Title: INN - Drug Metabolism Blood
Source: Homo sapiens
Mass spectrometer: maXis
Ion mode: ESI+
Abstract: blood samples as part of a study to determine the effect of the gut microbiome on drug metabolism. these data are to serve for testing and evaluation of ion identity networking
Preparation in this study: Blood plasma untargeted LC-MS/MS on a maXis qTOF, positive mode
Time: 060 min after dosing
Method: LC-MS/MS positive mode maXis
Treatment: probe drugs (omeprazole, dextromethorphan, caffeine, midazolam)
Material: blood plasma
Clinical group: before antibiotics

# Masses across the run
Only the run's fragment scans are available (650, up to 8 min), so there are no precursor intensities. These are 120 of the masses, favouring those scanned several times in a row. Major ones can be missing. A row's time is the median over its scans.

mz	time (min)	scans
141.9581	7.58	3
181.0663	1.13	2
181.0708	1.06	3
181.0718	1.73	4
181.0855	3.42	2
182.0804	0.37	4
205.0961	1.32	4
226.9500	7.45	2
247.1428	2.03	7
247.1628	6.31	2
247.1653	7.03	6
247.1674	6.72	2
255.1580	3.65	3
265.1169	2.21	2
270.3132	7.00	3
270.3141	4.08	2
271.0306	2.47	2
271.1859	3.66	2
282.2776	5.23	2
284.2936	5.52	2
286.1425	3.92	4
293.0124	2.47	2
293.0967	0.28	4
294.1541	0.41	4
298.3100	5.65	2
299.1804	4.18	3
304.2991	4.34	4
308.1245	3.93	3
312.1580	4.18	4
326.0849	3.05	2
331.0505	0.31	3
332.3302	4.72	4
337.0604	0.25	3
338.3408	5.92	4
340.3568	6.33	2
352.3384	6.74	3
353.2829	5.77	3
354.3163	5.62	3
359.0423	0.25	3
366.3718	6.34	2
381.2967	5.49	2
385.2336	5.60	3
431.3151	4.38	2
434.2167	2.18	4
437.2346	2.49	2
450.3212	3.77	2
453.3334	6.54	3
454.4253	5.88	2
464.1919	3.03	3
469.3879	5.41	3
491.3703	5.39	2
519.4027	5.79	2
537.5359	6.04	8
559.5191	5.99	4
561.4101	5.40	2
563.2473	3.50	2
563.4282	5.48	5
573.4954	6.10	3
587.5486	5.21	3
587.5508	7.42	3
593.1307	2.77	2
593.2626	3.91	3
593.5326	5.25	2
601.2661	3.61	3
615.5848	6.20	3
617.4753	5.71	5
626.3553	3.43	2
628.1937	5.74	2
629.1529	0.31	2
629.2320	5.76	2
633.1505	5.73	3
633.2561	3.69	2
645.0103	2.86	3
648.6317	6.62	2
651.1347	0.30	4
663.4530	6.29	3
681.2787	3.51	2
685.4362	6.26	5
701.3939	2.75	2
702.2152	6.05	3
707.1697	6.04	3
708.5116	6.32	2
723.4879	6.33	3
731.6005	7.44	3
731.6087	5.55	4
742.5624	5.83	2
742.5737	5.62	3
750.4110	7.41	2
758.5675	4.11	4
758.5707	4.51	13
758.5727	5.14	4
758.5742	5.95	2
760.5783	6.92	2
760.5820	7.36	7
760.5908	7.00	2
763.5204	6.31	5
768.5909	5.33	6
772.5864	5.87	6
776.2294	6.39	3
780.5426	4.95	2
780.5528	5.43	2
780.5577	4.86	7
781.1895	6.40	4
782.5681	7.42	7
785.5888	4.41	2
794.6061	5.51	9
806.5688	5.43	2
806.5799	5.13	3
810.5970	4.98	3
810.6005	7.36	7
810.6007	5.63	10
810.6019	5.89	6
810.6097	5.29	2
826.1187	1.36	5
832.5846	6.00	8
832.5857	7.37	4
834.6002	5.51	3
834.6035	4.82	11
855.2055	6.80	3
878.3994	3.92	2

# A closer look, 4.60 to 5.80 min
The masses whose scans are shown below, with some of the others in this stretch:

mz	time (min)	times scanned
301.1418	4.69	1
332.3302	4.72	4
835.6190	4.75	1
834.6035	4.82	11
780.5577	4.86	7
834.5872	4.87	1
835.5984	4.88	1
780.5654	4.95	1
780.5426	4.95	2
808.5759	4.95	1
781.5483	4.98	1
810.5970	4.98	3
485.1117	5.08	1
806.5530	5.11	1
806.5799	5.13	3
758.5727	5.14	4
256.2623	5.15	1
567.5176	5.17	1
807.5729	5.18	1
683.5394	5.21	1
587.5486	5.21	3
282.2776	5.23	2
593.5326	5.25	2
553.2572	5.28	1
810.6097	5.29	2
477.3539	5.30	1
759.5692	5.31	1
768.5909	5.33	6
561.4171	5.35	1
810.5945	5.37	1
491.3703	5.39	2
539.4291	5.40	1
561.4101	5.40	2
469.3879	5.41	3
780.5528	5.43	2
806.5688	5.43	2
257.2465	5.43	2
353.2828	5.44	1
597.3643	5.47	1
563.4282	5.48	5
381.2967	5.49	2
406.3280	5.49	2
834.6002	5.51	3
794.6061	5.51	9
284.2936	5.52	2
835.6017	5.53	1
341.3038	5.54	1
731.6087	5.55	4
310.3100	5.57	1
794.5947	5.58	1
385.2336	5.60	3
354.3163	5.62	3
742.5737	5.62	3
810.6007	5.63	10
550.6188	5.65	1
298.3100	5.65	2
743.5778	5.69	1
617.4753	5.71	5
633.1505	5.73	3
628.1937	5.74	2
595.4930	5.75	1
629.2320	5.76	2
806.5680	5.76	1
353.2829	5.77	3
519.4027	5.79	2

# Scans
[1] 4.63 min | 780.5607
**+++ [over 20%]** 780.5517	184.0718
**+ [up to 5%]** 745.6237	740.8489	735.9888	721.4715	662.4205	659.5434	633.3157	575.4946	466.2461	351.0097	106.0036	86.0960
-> Composition C42H80NNaO8P+; not identified further. Confidence 0.92. Likely class: Glycerophospholipids. This ion alone may not settle the call.

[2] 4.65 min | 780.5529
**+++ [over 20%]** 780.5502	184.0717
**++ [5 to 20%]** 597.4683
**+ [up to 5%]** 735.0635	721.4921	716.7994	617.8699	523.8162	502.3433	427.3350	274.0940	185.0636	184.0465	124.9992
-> Composition C42H80NNaO8P+; not identified further. Confidence 0.96. Likely class: Glycerophospholipids. This ion alone may not settle the call.

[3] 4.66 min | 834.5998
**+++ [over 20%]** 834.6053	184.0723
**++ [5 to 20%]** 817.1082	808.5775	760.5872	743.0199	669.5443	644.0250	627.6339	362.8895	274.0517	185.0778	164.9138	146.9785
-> Likely the lipid PC 40:6 (C48H84NO8P, [M+H]+).

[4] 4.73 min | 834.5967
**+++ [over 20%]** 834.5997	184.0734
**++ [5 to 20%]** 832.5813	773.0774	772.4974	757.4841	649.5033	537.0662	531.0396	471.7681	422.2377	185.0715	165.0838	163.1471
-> Level 3: PC 40:6 | C48H84NO8P | [M+H]+.
Peaks: 834.5997 = precursor; 184.0734 = C5H15NO4P+; 163.1471 = C12H19+

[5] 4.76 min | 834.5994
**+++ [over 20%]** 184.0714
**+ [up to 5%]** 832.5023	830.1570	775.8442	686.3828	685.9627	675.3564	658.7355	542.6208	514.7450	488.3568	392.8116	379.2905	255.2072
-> Lipid: PC 40:6 (C48H84NO8P, [M+H]+).
Peaks: 184.0714 = C5H15NO4P+

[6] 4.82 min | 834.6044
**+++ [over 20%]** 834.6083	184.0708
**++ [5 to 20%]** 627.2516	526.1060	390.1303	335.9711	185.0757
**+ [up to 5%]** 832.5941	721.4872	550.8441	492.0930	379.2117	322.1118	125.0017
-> [M+H]+ of PC 40:6, C48H84NO8P (rule-based lipid annotation).

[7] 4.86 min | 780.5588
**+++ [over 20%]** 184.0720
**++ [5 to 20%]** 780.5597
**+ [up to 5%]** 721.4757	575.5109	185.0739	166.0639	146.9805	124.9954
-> C44H79NO8P+; most likely C44H78NO8P as [M+H]+. No structure assigned. Confidence 0.94. Likely class: Glycerophospholipids.
Peaks: 780.5597 = precursor; 184.0720 = C5H15NO4P+

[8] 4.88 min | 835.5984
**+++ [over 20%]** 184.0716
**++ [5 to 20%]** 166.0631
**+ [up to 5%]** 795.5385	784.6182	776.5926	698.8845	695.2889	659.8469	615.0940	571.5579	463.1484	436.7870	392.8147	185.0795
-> Tentative composition C47H84N2O8P+.
Peaks: 184.0716 = C5H15NO4P+; 166.0631 = C5H13NO3P+

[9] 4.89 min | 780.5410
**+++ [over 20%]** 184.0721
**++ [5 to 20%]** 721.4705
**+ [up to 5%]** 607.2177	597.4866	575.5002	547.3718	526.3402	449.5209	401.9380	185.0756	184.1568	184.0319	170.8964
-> A weak lead: PS 34:0;O, C40H78NO11P, [M+H]+. Confidence 0.57.
Peaks: 721.4705 = C37H70O11P+ (C3H9N lost); 184.0721 = C5H15NO4P+

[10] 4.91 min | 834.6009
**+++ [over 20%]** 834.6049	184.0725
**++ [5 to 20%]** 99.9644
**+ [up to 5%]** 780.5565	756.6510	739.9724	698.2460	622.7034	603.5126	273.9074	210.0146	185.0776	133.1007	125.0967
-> PC 40:6, C48H84NO8P, [M+H]+; phosphatidylcholine by its class-specific fragments.
Peaks: 834.6049 = precursor; 780.5565 = C44H79NO8P+ (C4H6 lost); 184.0725 = C5H15NO4P+; 133.1007 = C10H13+

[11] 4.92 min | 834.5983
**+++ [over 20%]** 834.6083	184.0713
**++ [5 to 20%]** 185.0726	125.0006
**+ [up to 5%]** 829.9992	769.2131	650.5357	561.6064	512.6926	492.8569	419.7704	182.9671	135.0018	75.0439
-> phosphatidylcholine; PC 40:6; C48H84NO8P; [M+H]+.
Peaks: 834.6083 = precursor; 184.0713 = C5H15NO4P+; 125.0006 = C2H6O4P+

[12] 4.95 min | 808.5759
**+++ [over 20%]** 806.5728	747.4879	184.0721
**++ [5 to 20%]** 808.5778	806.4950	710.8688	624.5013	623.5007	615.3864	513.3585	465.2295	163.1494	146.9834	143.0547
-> A weak lead: PC 38:6, C46H80NO8P, [M+H]+. What was isolated is the M+2 isotope of that ion. Confidence 0.64.

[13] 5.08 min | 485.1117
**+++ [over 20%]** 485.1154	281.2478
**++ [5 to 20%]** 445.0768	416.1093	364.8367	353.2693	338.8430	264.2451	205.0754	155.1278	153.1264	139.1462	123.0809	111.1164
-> Tentative composition C23H21F3N2NaO3S+. This ion alone may not settle the call.

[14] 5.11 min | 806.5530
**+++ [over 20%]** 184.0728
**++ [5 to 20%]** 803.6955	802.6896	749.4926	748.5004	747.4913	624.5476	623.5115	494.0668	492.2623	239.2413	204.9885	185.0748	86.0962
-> A weak lead: PC 38:7, C46H78NO8P, [M+H]+. What was isolated is the M+2 isotope of that ion. Confidence 0.67.

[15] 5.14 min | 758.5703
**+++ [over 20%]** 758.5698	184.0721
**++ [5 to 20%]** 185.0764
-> A weak lead: PC 34:2, C42H80NO8P, [M+H]+. Confidence 0.54.
Peaks: 758.5698 = precursor; 184.0721 = C5H15NO4P+

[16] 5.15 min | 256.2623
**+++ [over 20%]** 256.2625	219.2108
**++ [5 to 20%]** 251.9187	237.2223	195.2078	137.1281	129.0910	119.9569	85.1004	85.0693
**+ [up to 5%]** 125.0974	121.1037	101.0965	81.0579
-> Tentative composition C16H34NO+. A better scan would help confirm this.

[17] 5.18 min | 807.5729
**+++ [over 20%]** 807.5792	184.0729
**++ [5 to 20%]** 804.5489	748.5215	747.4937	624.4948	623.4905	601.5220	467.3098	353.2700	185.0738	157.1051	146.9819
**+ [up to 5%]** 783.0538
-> Tentative composition C45H80N2O8P+. A better scan would help confirm this. Confidence 0.66.
Peaks: 748.5215 = C43H75NO7P+ (C2H5NO lost); 747.4937 = C43H72O8P+ (C2H8N2 lost); 184.0729 = C5H15NO4P+

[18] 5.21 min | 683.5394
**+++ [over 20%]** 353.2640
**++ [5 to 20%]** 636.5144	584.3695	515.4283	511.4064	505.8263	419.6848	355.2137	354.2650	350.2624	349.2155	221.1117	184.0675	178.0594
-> Tentative composition C38H76NaO8+. A better scan would help confirm this. Confidence 0.84.
Peaks: 515.4283 = C30H59O6+; 353.2640 = C19H38NaO4+

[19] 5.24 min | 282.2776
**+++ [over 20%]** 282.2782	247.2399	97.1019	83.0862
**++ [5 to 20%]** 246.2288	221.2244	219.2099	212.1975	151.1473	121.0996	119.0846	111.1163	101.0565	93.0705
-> Tentative composition C18H36NO+. Confidence 0.68.
Peaks: 282.2782 = precursor; 247.2399 = C18H31+ (H2O + NH3 lost); 221.2244 = C16H29+ (C2H7NO lost); 219.2099 = C16H27+; 151.1473 = C11H19+; 121.0996 = C9H13+; 119.0846 = C9H11+; 111.1163 = C8H15+; 97.1019 = C7H13+; 93.0705 = C7H9+; 83.0862 = C6H11+

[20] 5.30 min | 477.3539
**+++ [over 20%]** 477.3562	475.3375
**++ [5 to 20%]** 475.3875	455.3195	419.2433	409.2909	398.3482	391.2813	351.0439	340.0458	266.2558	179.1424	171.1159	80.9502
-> Tentative composition C29H49O5+. A better scan would help confirm this.

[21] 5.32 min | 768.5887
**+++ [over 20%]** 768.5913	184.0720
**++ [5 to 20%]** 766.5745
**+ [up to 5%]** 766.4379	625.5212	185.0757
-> [M+H]+ of PC O-36:4, C44H82NO7P (rule-based lipid annotation).
Peaks: 768.5913 = precursor; 184.0720 = C5H15NO4P+

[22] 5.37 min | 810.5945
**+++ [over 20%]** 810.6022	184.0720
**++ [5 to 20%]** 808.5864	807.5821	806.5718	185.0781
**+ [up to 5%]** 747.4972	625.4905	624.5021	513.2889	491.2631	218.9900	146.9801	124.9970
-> C46H85NO8P+; most likely C46H84NO8P as [M+H]+. No structure assigned. Confidence 0.94. Likely class: Glycerophospholipids.
Peaks: 810.6022 = precursor; 624.5021 = C33H71NO7P+; 184.0720 = C5H15NO4P+

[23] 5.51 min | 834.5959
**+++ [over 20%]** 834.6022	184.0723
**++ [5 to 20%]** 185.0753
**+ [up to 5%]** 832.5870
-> Lipid PC 40:6 (C48H84NO8P, [M+H]+); chains and positions are not fixed. Confidence 0.98.
Peaks: 834.6022 = precursor; 184.0723 = C5H15NO4P+

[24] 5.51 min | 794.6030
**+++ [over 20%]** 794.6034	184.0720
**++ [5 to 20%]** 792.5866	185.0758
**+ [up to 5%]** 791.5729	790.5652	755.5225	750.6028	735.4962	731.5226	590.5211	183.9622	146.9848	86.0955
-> Tentative composition C46H85NO7P+. Confidence 0.63. Likely class: Glycerophospholipids.
Peaks: 794.6034 = precursor; 184.0720 = C5H15NO4P+; 146.9848 = C4H4O4P+

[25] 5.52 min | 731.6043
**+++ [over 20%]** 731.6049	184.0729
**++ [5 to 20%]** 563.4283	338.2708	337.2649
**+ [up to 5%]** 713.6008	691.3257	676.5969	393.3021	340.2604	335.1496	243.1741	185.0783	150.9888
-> SM 36:1;O2, C41H83N2O6P, [M+H]+; sphingomyelin by its class-specific fragments.
Peaks: 731.6049 = precursor; 713.6008 = C41H82N2O5P+ (H2O lost); 676.5969 = C39H83NO5P+ (C2HNO lost); 338.2708 = C20H36NO3+; 243.1741 = C17H23O+; 184.0729 = C5H15NO4P+; 150.9888 = C2H4N2O4P+

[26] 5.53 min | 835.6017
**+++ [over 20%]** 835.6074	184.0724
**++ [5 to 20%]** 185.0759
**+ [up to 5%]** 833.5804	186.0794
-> Likely the lipid PC 40:6 (C48H84NO8P, [M+H]+). What was isolated is the M+1 isotope of that ion. Confidence 0.83.

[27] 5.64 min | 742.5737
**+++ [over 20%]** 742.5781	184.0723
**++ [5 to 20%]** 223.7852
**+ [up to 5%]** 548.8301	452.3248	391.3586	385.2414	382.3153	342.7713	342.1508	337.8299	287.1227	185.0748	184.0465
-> ether phosphatidylcholine; PC O-34:3; C42H80NO7P; [M+H]+.
Peaks: 742.5781 = precursor; 184.0723 = C5H15NO4P+

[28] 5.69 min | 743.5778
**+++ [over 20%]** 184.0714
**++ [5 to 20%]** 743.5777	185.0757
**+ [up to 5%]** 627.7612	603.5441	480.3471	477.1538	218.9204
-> Tentative composition C42H81NO7P+. What was isolated is the M+1 isotope of that ion. Confidence 0.60.

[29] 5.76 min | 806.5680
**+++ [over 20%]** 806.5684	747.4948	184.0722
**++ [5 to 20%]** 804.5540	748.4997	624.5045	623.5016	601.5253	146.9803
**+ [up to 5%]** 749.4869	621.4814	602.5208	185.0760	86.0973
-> Composition C44H82NNaO8P+; not identified further. Confidence 0.90. Likely class: Glycerophospholipids.
Peaks: 806.5684 = precursor; 747.4948 = C41H73NaO8P+ (C3H9N lost); 86.0973 = C5H12N+

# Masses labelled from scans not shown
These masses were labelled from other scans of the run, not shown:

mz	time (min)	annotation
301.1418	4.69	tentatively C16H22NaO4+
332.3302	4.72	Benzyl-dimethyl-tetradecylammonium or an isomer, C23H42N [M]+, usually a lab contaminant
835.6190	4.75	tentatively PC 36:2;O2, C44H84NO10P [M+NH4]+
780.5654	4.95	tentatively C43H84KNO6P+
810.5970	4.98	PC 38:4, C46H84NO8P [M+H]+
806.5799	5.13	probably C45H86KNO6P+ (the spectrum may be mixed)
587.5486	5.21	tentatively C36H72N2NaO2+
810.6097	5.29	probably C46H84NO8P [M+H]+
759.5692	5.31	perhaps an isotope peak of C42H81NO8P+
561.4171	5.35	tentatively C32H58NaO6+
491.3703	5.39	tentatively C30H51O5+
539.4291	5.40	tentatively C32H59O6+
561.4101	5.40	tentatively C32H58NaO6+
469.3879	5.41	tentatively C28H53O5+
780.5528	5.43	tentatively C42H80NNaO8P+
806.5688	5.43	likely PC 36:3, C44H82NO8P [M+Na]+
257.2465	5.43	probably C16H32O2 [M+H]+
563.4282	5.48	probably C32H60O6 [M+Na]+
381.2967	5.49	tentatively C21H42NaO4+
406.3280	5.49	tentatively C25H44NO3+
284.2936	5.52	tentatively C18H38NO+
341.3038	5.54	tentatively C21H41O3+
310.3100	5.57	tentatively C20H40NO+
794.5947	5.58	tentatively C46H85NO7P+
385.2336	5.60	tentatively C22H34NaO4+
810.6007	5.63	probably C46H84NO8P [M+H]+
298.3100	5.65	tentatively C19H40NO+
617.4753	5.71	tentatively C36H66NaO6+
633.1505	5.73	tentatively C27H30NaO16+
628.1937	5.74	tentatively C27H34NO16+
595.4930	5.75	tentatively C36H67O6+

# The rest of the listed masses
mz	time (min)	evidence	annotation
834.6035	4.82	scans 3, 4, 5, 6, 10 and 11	likely PC 40:6, C48H84NO8P [M+H]+
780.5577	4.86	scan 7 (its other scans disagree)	probably C44H78NO8P [M+H]+
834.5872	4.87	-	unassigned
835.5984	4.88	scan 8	tentatively C47H84N2O8P+
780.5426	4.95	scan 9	tentatively PS 34:0;O, C40H78NO11P [M+H]+
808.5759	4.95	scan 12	perhaps an isotope peak of C46H81NO8P+
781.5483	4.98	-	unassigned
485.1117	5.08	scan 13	tentatively C23H21F3N2NaO3S+
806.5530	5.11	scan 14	perhaps an isotope peak of C46H79NO8P+
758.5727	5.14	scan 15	tentatively PC 34:2, C42H80NO8P [M+H]+
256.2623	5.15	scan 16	tentatively C16H34NO+
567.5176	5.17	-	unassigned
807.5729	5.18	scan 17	tentatively C45H80N2O8P+
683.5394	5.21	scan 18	tentatively C38H76NaO8+
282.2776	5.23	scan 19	tentatively C18H36NO+
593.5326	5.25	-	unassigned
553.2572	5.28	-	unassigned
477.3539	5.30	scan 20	tentatively C29H49O5+
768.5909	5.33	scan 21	PC O-36:4, C44H82NO7P [M+H]+
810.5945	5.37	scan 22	probably C46H84NO8P [M+H]+
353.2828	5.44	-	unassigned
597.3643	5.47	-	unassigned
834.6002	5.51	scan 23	PC 40:6, C48H84NO8P [M+H]+
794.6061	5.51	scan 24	tentatively C46H85NO7P+
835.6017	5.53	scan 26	perhaps an isotope peak of C48H85NO8P+
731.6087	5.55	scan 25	SM 36:1;O2, C41H83N2O6P [M+H]+
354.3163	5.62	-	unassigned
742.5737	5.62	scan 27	PC O-34:3, C42H80NO7P [M+H]+
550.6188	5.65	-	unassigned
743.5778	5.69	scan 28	perhaps an isotope peak of C42H81NO7P+
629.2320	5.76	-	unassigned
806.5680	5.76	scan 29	C44H82NNaO8P+
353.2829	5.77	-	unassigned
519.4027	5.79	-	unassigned